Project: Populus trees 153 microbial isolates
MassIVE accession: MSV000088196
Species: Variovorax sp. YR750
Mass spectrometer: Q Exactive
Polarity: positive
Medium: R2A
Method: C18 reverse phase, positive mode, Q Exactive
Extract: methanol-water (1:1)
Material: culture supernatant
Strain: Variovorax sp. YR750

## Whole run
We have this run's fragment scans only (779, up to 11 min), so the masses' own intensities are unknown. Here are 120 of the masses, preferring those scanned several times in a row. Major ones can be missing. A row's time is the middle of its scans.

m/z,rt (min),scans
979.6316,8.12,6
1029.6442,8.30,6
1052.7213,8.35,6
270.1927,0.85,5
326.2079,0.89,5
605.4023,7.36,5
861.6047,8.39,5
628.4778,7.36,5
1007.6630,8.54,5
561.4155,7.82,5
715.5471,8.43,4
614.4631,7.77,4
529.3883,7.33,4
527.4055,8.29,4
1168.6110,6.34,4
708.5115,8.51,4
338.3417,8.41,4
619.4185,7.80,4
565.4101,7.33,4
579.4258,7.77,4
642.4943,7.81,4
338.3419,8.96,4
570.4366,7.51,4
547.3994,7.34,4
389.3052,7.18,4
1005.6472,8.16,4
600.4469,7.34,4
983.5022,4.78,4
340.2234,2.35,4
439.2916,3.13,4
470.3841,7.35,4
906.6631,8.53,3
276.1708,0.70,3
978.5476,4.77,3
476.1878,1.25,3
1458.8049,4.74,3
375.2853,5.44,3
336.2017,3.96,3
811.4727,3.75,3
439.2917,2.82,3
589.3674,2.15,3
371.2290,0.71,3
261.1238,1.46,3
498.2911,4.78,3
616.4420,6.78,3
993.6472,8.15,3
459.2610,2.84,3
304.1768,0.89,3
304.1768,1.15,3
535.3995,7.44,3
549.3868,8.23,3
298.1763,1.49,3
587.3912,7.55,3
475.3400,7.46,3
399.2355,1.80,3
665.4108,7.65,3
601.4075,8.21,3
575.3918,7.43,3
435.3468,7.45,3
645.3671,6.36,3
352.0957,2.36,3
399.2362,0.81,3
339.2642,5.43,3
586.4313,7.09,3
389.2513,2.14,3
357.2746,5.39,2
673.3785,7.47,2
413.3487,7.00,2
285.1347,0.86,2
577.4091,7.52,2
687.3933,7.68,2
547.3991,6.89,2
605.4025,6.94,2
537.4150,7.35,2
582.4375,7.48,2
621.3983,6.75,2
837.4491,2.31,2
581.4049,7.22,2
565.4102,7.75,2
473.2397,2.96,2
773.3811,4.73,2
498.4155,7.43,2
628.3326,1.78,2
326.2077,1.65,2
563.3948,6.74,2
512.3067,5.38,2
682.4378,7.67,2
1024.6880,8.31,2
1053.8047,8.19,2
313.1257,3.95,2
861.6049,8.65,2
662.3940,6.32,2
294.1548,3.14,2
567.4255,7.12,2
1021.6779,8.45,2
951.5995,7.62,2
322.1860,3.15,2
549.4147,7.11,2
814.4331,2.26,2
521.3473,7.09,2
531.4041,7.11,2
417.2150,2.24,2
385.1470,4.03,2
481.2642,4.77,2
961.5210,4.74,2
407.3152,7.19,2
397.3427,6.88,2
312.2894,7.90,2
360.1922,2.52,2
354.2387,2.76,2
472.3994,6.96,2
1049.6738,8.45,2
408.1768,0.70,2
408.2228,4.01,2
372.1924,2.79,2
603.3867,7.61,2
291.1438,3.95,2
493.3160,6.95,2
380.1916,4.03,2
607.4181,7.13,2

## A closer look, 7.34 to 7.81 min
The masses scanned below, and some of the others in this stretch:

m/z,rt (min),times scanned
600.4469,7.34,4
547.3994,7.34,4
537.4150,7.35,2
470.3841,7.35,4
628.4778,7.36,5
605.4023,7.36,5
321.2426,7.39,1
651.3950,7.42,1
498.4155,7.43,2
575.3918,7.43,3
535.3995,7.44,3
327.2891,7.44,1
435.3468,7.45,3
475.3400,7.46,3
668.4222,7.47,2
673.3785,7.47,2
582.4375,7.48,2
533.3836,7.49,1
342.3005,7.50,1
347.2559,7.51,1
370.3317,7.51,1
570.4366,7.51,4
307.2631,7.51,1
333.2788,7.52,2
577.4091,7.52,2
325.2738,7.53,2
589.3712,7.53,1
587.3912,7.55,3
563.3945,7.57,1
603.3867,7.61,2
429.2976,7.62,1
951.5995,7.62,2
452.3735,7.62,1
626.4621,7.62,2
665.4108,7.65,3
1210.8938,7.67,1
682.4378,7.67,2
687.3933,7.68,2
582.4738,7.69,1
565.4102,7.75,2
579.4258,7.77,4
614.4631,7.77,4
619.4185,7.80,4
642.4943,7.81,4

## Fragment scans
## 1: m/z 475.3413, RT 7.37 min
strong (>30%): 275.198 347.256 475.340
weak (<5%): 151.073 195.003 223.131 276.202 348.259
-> C27H48NaO5+; most likely C27H48O5 as [M+Na]+. No structure assigned. Another ion of the same compound would help confirm this.
Peak assignments:
151.073 C7H12NaO2+
223.131 C11H20NaO3+
275.198 C16H28NaO2+
347.256 C20H36NaO3+
475.340 C27H48NaO5+ (precursor)

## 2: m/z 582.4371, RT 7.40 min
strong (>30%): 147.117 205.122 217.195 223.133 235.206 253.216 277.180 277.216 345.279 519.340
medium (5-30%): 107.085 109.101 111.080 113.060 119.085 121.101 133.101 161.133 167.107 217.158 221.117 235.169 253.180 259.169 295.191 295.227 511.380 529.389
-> Ion formula probably C33H60NO7+.
Peak assignments:
107.085 C8H11+
109.101 C8H13+
111.080 C7H11O+
113.060 C6H9O2+
119.085 C9H11+
121.101 C9H13+
133.101 C10H13+
147.117 C11H15+
161.133 C12H17+
167.107 C10H15O2+
205.122 C13H17O2+
217.158 C15H21O+
217.195 C16H25+
221.117 C13H17O3+
223.133 C13H19O3+
235.169 C15H23O2+
235.206 C16H27O+
253.180 C15H25O3+
253.216 C16H29O2+
259.169 C17H23O2+
277.180 C17H25O3+
277.216 C18H29O2+
295.191 C17H27O4+
295.227 C18H31O3+
345.279 C23H37O2+
511.380 C33H51O4+
529.389 C33H53O5+

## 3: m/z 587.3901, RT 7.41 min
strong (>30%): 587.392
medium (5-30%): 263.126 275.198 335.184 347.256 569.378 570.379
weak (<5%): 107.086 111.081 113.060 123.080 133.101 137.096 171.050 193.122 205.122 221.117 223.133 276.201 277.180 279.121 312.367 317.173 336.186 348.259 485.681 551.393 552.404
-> Ion formula probably C33H56NaO7+. Another ion of the same compound would help confirm this.
Peak assignments:
107.086 C8H11+
111.081 C7H11O+
113.060 C6H9O2+
123.080 C8H11O+
133.101 C10H13+
137.096 C9H13O+
171.050 C4H11O7+
193.122 C12H17O2+
205.122 C13H17O2+
221.117 C13H17O3+
223.133 C13H19O3+
263.126 C13H20NaO4+
275.198 C16H28NaO2+
277.180 C17H25O3+
279.121 C13H20NaO5+
317.173 C17H26NaO4+
335.184 C17H28NaO5+
347.256 C20H36NaO3+
587.392 C33H56NaO7+ (precursor)

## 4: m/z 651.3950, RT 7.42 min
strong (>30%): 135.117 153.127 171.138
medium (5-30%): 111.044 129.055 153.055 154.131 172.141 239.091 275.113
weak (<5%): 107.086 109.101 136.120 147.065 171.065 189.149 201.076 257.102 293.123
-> [M+H]+ of C32H58O13; a weak lead is Rha-Rha-C10-C10, CCCCCCCC(CC(=O)O)OC(=O)CC(CCCCCCC)OC1OC(C)C(O)C(O)C1OC1OC(C)C(O)C(O)C1O or something close to it.
Peak assignments:
107.086 C8H11+
111.044 C6H7O2+
129.055 C6H9O3+
135.117 C10H15+
153.055 C8H9O3+
153.127 C10H17O+
171.138 C10H19O2+
239.091 C12H15O5+
275.113 C12H19O7+
293.123 C12H21O8+

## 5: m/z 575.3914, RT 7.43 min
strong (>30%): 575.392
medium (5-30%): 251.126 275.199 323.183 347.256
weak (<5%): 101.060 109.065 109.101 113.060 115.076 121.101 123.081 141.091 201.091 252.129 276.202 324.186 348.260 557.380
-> C32H56NaO7+; most likely C32H56O7 as [M+Na]+. No structure assigned. A better scan would help confirm this.
Peak assignments:
123.081 C8H11O+
251.126 C12H20NaO4+
275.199 C16H28NaO2+
323.183 C16H28NaO5+
347.256 C20H36NaO3+
557.380 C32H54NaO6+
575.392 C32H56NaO7+ (precursor)

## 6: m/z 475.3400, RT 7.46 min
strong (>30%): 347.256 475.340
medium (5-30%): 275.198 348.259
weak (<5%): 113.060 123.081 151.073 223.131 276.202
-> C27H48NaO5+; most likely C27H48O5 as [M+Na]+. No structure assigned. Another ion of the same compound would help confirm this.
Peak assignments:
151.073 C7H12NaO2+
223.131 C11H20NaO3+
275.198 C16H28NaO2+
347.256 C20H36NaO3+
475.340 C27H48NaO5+ (precursor)

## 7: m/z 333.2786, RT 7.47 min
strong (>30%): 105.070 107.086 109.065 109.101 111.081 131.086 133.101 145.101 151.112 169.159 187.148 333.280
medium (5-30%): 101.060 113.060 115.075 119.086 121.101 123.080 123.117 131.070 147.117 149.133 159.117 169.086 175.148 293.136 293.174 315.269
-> The ion is C22H37O2+.
Peak assignments:
101.060 C5H9O2+
105.070 C8H9+
107.086 C8H11+
109.065 C7H9O+
109.101 C8H13+
111.081 C7H11O+
113.060 C6H9O2+
115.075 C6H11O2+
119.086 C9H11+
121.101 C9H13+
123.080 C8H11O+
123.117 C9H15+
131.086 C10H11+
133.101 C10H13+
145.101 C11H13+
147.117 C11H15+
149.133 C11H17+
151.112 C10H15O+
159.117 C12H15+
169.159 C11H21O+
175.148 C13H19+
187.148 C14H19+
315.269 C22H35O+
333.280 C22H37O2+ (precursor)

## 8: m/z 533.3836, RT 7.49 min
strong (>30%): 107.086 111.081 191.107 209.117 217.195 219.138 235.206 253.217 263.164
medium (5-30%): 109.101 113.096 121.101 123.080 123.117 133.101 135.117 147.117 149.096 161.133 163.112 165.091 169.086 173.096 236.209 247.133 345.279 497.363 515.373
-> The ion is C32H53O6+.
Peak assignments:
107.086 C8H11+
109.101 C8H13+
111.081 C7H11O+
113.096 C7H13O+
121.101 C9H13+
123.080 C8H11O+
123.117 C9H15+
133.101 C10H13+
135.117 C10H15+
147.117 C11H15+
149.096 C10H13O+
161.133 C12H17+
163.112 C11H15O+
165.091 C10H13O2+
169.086 C9H13O3+
173.096 C12H13O+
191.107 C12H15O2+
209.117 C12H17O3+
217.195 C16H25+
219.138 C14H19O2+
235.206 C16H27O+
247.133 C15H19O3+
253.217 C16H29O2+
263.164 C16H23O3+
345.279 C23H37O2+
497.363 C32H49O4+
515.373 C32H51O5+

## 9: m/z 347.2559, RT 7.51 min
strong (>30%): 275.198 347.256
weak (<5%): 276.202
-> The ion is C20H36NaO3+. May be an in-source fragment.
Peak assignments:
275.198 C16H28NaO2+
347.256 C20H36NaO3+ (precursor)

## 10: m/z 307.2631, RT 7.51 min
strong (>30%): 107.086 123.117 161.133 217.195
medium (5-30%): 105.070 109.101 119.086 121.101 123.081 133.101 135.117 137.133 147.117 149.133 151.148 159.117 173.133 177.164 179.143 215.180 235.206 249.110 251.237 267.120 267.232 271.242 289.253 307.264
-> The ion is C20H35O2+.
Peak assignments:
105.070 C8H9+
107.086 C8H11+
109.101 C8H13+
119.086 C9H11+
121.101 C9H13+
123.081 C8H11O+
123.117 C9H15+
133.101 C10H13+
135.117 C10H15+
137.133 C10H17+
147.117 C11H15+
149.133 C11H17+
151.148 C11H19+
159.117 C12H15+
161.133 C12H17+
177.164 C13H21+
179.143 C12H19O+
217.195 C16H25+
235.206 C16H27O+
251.237 C17H31O+
267.232 C17H31O2+
271.242 C20H31+
289.253 C20H33O+
307.264 C20H35O2+ (precursor)

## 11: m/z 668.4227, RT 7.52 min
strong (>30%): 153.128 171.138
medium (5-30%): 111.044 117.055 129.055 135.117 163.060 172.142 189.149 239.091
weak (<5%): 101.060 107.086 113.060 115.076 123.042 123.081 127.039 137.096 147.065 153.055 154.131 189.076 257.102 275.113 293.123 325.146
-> Comes out with scan 4, and together they fit one molecule, C32H58O13, as [M+H]+ there and [M+NH4]+ here. [M+NH4]+ of C32H58O13; a weak lead is Rha-Rha-C10-C10, CCCCCCCC(CC(=O)O)OC(=O)CC(CCCCCCC)OC1OC(C)C(O)C(O)C1OC1OC(C)C(O)C(O)C1O or something close to it.
Peak assignments:
107.086 C8H11+
111.044 C6H7O2+
117.055 C5H9O3+
123.081 C8H11O+
129.055 C6H9O3+
135.117 C10H15+
153.128 C10H17O+
163.060 C6H11O5+
171.138 C10H19O2+
189.149 C10H21O3+
239.091 C12H15O5+
Candidates for C32H58O13 [M+NH4]+, with the chance of each:
0.35 Rha-Rha-C10-C10, CCCCCCCC(CC(=O)O)OC(=O)CC(CCCCCCC)OC1OC(C)C(O)C(O)C1OC1OC(C)C(O)C(O)C1O
0.09 CCCCCCCC(CC(=O)O)OC(=O)CC(CCCCCCC)OC1OC(C)C(O)C(OC2OC(C)C(O)C(O)C2O)C1O
0.56 none of these

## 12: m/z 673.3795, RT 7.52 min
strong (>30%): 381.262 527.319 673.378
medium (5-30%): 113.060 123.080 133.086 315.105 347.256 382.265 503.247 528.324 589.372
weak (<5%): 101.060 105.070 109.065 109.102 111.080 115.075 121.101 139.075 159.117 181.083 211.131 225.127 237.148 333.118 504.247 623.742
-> Appears at about the same time as scan 4, and together they fit one molecule, C32H58O13, as [M+H]+ there and [M+Na]+ here. [M+Na]+ of C32H58O13; a weak lead is Rha-Rha-C10-C10, CCCCCCCC(CC(=O)O)OC(=O)CC(CCCCCCC)OC1OC(C)C(O)C(O)C1OC1OC(C)C(O)C(O)C1O or something close to it.
Peak assignments:
101.060 C5H9O2+
105.070 C8H9+
109.065 C7H9O+
109.102 C8H13+
111.080 C7H11O+
113.060 C6H9O2+
115.075 C6H11O2+
121.101 C9H13+
123.080 C8H11O+
133.086 C6H13O3+
139.075 C8H11O2+
159.117 C12H15+
181.083 C8H14NaO3+
211.131 C10H20NaO3+
225.127 C16H17O+
237.148 C14H21O3+
315.105 C12H20NaO8+
333.118 C14H21O9+
347.256 C20H36NaO3+
381.262 C20H38NaO5+
527.319 C26H48NaO9+
673.378 C32H58NaO13+ (precursor)

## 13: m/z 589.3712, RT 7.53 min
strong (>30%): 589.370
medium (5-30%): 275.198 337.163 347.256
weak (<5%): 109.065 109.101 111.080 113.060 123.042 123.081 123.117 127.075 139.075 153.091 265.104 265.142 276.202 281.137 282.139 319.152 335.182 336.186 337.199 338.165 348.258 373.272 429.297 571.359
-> C32H54NaO8+; most likely C32H54O8 as [M+Na]+. No structure assigned.
Peak assignments:
109.065 C7H9O+
109.101 C8H13+
111.080 C7H11O+
113.060 C6H9O2+
123.042 C5H8NaO2+
123.081 C8H11O+
123.117 C9H15+
127.075 C7H11O2+
139.075 C8H11O2+
153.091 C9H13O2+
265.104 C12H18NaO5+
265.142 C13H22NaO4+
275.198 C16H28NaO2+
281.137 C13H22NaO5+
319.152 C16H24NaO5+
335.182 C17H28NaO5+
337.163 C16H26NaO6+
337.199 C17H30NaO5+
347.256 C20H36NaO3+
373.272 C22H38NaO3+
429.297 C25H42NaO4+
571.359 C32H52NaO7+
589.370 C32H54NaO8+ (precursor)

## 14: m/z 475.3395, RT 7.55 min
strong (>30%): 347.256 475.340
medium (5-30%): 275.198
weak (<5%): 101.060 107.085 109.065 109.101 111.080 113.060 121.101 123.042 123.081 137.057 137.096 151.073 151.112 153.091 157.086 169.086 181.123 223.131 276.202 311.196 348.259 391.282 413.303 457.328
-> C27H48NaO5+; most likely C27H48O5 as [M+Na]+. No structure assigned. Another ion of the same compound would help confirm this.
Peak assignments:
109.065 C7H9O+
111.080 C7H11O+
113.060 C6H9O2+
121.101 C9H13+
123.081 C8H11O+
151.073 C7H12NaO2+
169.086 C9H13O3+
223.131 C11H20NaO3+
275.198 C16H28NaO2+
347.256 C20H36NaO3+
475.340 C27H48NaO5+ (precursor)

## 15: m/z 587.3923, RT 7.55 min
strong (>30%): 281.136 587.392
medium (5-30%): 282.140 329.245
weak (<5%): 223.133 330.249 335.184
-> The ion is C33H56NaO7+. Another ion of the same compound would help confirm this.
Peak assignments:
223.133 C13H19O3+
281.136 C13H22NaO5+
329.245 C20H34NaO2+
587.392 C33H56NaO7+ (precursor)

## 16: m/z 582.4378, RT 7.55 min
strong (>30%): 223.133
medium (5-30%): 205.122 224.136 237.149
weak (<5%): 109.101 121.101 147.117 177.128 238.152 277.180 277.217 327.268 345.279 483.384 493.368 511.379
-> Ion formula probably C33H60NO7+.
Peak assignments:
205.122 C13H17O2+
223.133 C13H19O3+
237.149 C14H21O3+
483.384 C32H51O3+

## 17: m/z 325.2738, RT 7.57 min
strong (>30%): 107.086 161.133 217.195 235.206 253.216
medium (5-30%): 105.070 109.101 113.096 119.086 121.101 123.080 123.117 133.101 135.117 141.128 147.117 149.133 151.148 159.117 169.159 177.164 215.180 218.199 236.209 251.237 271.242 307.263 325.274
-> The ion is C20H37O3+.
Peak assignments:
105.070 C8H9+
107.086 C8H11+
109.101 C8H13+
113.096 C7H13O+
119.086 C9H11+
121.101 C9H13+
123.080 C8H11O+
123.117 C9H15+
133.101 C10H13+
135.117 C10H15+
141.128 C9H17O+
147.117 C11H15+
149.133 C11H17+
151.148 C11H19+
159.117 C12H15+
161.133 C12H17+
169.159 C11H21O+
177.164 C13H21+
235.206 C16H27O+
251.237 C17H31O+
253.216 C16H29O2+
271.242 C20H31+
307.263 C20H35O2+
325.274 C20H37O3+ (precursor)

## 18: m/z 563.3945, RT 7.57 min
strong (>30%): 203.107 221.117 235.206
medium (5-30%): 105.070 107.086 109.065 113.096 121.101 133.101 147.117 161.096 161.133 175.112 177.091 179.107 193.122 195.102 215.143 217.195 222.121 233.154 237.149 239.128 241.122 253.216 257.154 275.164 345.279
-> The ion is C33H55O7+.
Peak assignments:
105.070 C8H9+
107.086 C8H11+
109.065 C7H9O+
113.096 C7H13O+
121.101 C9H13+
133.101 C10H13+
147.117 C11H15+
161.096 C11H13O+
161.133 C12H17+
175.112 C12H15O+
177.091 C11H13O2+
179.107 C11H15O2+
193.122 C12H17O2+
195.102 C11H15O3+
203.107 C13H15O2+
215.143 C15H19O+
217.195 C16H25+
221.117 C13H17O3+
233.154 C15H21O2+
235.206 C16H27O+
237.149 C14H21O3+
239.128 C13H19O4+
241.122 C16H17O2+
253.216 C16H29O2+
257.154 C17H21O2+
275.164 C17H23O3+
345.279 C23H37O2+

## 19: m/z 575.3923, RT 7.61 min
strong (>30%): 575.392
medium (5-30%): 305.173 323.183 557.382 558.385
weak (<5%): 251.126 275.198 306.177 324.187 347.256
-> C32H56NaO7+; most likely C32H56O7 as [M+Na]+. No structure assigned.
Peak assignments:
251.126 C12H20NaO4+
275.198 C16H28NaO2+
305.173 C16H26NaO4+
323.183 C16H28NaO5+
347.256 C20H36NaO3+
557.382 C32H54NaO6+
575.392 C32H56NaO7+ (precursor)

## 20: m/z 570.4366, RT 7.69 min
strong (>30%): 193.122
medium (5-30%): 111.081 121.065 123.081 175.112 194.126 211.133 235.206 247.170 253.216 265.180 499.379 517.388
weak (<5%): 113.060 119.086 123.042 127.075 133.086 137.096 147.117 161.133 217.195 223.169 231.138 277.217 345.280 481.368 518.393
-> This mass peaks at the same time as that of scan 5, and together they fit one molecule, C32H56O7, as [M+Na]+ there and [M+NH4]+ here. The ion is then C32H60NO7+.
Peak assignments:
111.081 C7H11O+
121.065 C8H9O+
123.081 C8H11O+
175.112 C12H15O+
193.122 C12H17O2+
211.133 C12H19O3+
223.169 C14H23O2+
235.206 C16H27O+
247.170 C16H23O2+
253.216 C16H29O2+
265.180 C16H25O3+
481.368 C32H49O3+
499.379 C32H51O4+
517.388 C32H53O5+

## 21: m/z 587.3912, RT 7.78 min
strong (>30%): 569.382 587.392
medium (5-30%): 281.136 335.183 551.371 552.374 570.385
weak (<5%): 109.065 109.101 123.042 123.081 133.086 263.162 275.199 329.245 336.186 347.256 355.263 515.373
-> Ion formula probably C33H56NaO7+.
Peak assignments:
123.042 C5H8NaO2+
123.081 C8H11O+
263.162 C14H24NaO3+
275.199 C16H28NaO2+
281.136 C13H22NaO5+
329.245 C20H34NaO2+
335.183 C17H28NaO5+
347.256 C20H36NaO3+
569.382 C33H54NaO6+
587.392 C33H56NaO7+ (precursor)

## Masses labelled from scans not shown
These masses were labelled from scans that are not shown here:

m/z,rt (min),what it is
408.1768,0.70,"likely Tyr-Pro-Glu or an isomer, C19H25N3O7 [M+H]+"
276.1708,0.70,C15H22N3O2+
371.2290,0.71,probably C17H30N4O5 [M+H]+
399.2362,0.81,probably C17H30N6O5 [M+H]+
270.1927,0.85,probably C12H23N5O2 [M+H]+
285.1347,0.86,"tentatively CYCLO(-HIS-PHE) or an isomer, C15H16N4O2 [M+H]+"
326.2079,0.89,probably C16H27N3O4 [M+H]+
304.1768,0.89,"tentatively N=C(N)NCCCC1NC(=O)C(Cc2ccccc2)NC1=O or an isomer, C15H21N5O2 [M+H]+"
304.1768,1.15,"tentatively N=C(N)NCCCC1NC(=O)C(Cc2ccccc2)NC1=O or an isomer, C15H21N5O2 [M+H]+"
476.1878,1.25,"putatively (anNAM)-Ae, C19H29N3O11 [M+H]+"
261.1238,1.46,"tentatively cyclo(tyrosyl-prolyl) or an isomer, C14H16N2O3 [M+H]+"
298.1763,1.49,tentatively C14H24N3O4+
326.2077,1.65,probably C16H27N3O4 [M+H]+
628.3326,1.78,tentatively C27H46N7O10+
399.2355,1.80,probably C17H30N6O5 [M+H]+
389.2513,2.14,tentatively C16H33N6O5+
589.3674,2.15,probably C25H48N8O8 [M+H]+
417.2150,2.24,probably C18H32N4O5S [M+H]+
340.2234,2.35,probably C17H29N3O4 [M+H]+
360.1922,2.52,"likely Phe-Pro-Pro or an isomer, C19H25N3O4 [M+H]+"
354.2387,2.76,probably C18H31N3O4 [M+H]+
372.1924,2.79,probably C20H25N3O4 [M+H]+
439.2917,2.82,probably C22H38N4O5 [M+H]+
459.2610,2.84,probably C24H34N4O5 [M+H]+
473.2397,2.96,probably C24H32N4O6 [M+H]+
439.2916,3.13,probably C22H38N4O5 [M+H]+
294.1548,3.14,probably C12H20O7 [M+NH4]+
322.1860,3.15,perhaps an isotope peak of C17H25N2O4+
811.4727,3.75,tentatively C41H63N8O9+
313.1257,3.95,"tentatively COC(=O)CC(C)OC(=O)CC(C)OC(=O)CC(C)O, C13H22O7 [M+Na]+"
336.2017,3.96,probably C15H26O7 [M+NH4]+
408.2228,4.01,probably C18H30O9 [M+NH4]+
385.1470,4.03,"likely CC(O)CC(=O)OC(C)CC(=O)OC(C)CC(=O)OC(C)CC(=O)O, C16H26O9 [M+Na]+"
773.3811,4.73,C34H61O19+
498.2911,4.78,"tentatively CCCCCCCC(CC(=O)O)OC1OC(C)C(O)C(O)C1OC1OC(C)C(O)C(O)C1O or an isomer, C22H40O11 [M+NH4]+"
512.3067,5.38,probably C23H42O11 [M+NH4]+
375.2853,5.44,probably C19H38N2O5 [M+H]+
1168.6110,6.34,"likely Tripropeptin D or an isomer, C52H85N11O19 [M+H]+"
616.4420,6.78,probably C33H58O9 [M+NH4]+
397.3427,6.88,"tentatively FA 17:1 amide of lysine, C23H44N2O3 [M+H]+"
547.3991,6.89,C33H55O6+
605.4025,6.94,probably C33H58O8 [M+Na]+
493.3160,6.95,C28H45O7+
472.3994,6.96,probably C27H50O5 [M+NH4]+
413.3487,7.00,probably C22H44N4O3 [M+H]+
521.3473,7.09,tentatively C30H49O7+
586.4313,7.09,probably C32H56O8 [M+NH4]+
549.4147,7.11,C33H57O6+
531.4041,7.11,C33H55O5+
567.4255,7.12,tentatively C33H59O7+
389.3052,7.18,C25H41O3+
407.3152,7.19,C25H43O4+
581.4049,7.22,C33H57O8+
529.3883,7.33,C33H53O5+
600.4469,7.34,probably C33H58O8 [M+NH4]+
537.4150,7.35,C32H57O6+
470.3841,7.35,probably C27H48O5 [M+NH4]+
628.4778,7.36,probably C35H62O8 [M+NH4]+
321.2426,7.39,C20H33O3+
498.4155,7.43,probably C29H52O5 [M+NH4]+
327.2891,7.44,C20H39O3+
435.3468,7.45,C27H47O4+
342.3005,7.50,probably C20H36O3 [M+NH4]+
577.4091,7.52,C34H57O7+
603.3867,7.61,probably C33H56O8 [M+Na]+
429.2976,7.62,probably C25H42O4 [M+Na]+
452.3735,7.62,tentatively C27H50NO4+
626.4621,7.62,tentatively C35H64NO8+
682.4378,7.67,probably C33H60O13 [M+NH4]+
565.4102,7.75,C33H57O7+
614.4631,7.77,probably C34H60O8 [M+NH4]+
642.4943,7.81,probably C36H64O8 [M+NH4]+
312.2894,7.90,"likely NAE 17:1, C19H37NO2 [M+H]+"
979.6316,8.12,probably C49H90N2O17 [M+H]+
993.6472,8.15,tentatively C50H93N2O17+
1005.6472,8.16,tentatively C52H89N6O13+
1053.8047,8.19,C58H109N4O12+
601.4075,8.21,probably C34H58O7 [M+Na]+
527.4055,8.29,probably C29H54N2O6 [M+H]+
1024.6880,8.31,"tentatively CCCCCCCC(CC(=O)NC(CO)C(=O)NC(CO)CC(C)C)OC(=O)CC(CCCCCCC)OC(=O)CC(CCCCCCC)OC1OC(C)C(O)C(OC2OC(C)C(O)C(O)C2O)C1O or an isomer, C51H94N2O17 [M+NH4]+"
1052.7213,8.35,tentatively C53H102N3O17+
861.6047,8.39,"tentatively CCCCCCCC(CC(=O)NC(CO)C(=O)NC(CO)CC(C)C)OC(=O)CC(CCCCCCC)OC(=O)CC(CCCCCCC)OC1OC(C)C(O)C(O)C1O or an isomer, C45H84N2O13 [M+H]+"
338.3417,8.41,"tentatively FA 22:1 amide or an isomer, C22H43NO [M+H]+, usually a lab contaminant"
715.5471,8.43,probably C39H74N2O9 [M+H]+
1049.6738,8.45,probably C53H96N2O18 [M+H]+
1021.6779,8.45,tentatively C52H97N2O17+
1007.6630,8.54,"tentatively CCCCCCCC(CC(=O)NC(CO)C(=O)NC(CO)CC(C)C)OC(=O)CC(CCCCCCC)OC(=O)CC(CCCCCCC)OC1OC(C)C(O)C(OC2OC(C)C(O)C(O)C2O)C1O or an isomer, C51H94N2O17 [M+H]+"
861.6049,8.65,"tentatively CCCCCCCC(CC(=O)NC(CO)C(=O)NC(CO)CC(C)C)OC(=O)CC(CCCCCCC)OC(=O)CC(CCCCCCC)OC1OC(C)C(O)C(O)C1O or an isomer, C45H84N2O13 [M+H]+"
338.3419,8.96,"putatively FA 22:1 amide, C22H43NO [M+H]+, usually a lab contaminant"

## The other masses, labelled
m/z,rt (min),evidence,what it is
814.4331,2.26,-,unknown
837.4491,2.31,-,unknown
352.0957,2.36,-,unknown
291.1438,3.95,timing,probably [M+H]+ of the molecule that gives 313.1257 (tentatively COC(=O)CC(C)OC(=O)CC(C)OC(=O)CC(C)O)
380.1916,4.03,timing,probably [M+NH4]+ of the molecule that gives 385.1470 (C16H26O9)
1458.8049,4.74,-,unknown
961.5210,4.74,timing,probably [2M+H]+ of the molecule that gives 498.2911 (C22H40O11)
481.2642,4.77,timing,probably [M+H]+ of the molecule that gives 498.2911 (C22H40O11)
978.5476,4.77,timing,probably [2M+NH4]+ of the molecule that gives 498.2911 (C22H40O11)
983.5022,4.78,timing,probably [2M+Na]+ of the molecule that gives 498.2911 (C22H40O11)
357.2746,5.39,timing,probably [M+H-H2O]+ of the molecule that gives 375.2853 (C19H38N2O5)
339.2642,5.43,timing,probably [M+H-2H2O]+ of the molecule that gives 375.2853 (C19H38N2O5)
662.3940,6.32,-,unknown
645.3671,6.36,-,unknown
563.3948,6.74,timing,probably [M+H-2H2O]+ of the molecule that gives 616.4420 (C33H58O9)
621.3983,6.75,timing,probably [M+Na]+ of the molecule that gives 616.4420 (C33H58O9)
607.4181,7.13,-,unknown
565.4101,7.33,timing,probably [M+H-H2O]+ of the molecule that gives 600.4469 (C33H58O8)
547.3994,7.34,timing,probably [M+H-2H2O]+ of the molecule that gives 600.4469 (C33H58O8)
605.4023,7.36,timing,probably [M+Na]+ of the molecule that gives 600.4469 (C33H58O8)
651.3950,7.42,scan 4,"tentatively Rha-Rha-C10-C10 or an isomer, C32H58O13 [M+H]+"
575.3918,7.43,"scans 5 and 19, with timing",probably [M+Na]+ of the molecule that gives 570.4366 (C32H56O7)
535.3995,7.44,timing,probably [M+H-H2O]+ of the molecule that gives 570.4366 (C32H56O7)
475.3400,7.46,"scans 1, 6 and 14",probably C27H48O5 [M+Na]+
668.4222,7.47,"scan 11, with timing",probably [M+NH4]+ of the molecule that gives 651.3950 (tentatively Rha-Rha-C10-C10 or an isomer)
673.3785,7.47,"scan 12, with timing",probably [M+Na]+ of the molecule that gives 651.3950 (tentatively Rha-Rha-C10-C10 or an isomer)
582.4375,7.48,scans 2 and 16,tentatively C33H60NO7+
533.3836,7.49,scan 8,C32H53O6+
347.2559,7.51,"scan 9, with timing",probably [M+Na]+ of the molecule that gives 342.3005 (C20H36O3)
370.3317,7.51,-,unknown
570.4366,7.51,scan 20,probably C32H56O7 [M+NH4]+
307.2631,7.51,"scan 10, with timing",probably [M+H-H2O]+ of the molecule that gives 342.3005 (C20H36O3)
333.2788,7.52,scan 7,C22H37O2+
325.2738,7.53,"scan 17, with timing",probably [M+H]+ of the molecule that gives 342.3005 (C20H36O3)
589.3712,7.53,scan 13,probably C32H54O8 [M+Na]+
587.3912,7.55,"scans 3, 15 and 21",tentatively C33H56NaO7+
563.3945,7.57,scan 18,C33H55O7+
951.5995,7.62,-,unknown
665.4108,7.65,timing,probably [M+H]+ of the molecule that gives 682.4378 (C33H60O13)
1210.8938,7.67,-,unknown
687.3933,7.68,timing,probably [M+Na]+ of the molecule that gives 682.4378 (C33H60O13)
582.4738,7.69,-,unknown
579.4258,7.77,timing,probably [M+H-H2O]+ of the molecule that gives 614.4631 (C34H60O8)
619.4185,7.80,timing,probably [M+Na]+ of the molecule that gives 614.4631 (C34H60O8)
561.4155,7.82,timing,probably [M+H-2H2O]+ of the molecule that gives 614.4631 (C34H60O8)
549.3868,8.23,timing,probably [M+Na]+ of the molecule that gives 527.4055 (C29H54N2O6)
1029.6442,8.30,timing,probably [M+Na]+ of the molecule that gives 1024.6880 (C51H94N2O17)
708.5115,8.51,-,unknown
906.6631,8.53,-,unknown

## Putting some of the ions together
- At 3.95 min, 2 masses probably come from one molecule, tentatively COC(=O)CC(C)OC(=O)CC(C)OC(=O)CC(C)O (C13H22O7): 313.1257 [M+Na]+ and 291.1438 [M+H]+.
- At 4.03 min, 2 masses probably come from one molecule, likely CC(O)CC(=O)OC(C)CC(=O)OC(C)CC(=O)OC(C)CC(=O)O (C16H26O9): 385.1470 [M+Na]+ and 380.1916 [M+NH4]+.
- At 4.78 min, 5 masses probably come from one molecule, tentatively CCCCCCCC(CC(=O)O)OC1OC(C)C(O)C(O)C1OC1OC(C)C(O)C(O)C1O or an isomer (C22H40O11): 498.2911 [M+NH4]+, 481.2642 [M+H]+, 961.5210 [2M+H]+, 983.5022 [2M+Na]+ and 978.5476 [2M+NH4]+.
- At 5.44 min, 3 masses probably come from one molecule, C19H38N2O5: 375.2853 [M+H]+, 357.2746 [M+H-H2O]+ and 339.2642 [M+H-2H2O]+.
- At 6.78 min, 3 masses probably come from one molecule, C33H58O9: 616.4420 [M+NH4]+, 621.3983 [M+Na]+ and 563.3948 [M+H-2H2O]+.
- At 7.34 min, 4 masses probably come from one molecule, C33H58O8: 600.4469 [M+NH4]+, 605.4023 [M+Na]+, 565.4101 [M+H-H2O]+ and 547.3994 [M+H-2H2O]+.
- At 7.42 min, 3 masses probably come from one molecule, tentatively Rha-Rha-C10-C10 or an isomer (C32H58O13): 651.3950 [M+H]+, 673.3785 [M+Na]+ and 668.4222 [M+NH4]+.
- At 7.50 min, 4 masses probably come from one molecule, C20H36O3: 342.3005 [M+NH4]+, 325.2738 [M+H]+, 347.2559 [M+Na]+ and 307.2631 [M+H-H2O]+.
- At 7.51 min, 3 masses probably come from one molecule, C32H56O7: 570.4366 [M+NH4]+, 575.3918 [M+Na]+ and 535.3995 [M+H-H2O]+.
- At 7.67 min, 3 masses probably come from one molecule, C33H60O13: 682.4378 [M+NH4]+, 665.4108 [M+H]+ and 687.3933 [M+Na]+.
- At 7.77 min, 4 masses probably come from one molecule, C34H60O8: 614.4631 [M+NH4]+, 619.4185 [M+Na]+, 579.4258 [M+H-H2O]+ and 561.4155 [M+H-2H2O]+.
- At 8.29 min, 2 masses probably come from one molecule, C29H54N2O6: 527.4055 [M+H]+ and 549.3868 [M+Na]+.
- At 8.31 min, 2 masses probably come from one molecule, tentatively CCCCCCCC(CC(=O)NC(CO)C(=O)NC(CO)CC(C)C)OC(=O)CC(CCCCCCC)OC(=O)CC(CCCCCCC)OC1OC(C)C(O)C(OC2OC(C)C(O)C(O)C2O)C1O or an isomer (C51H94N2O17): 1024.6880 [M+NH4]+ and 1029.6442 [M+Na]+.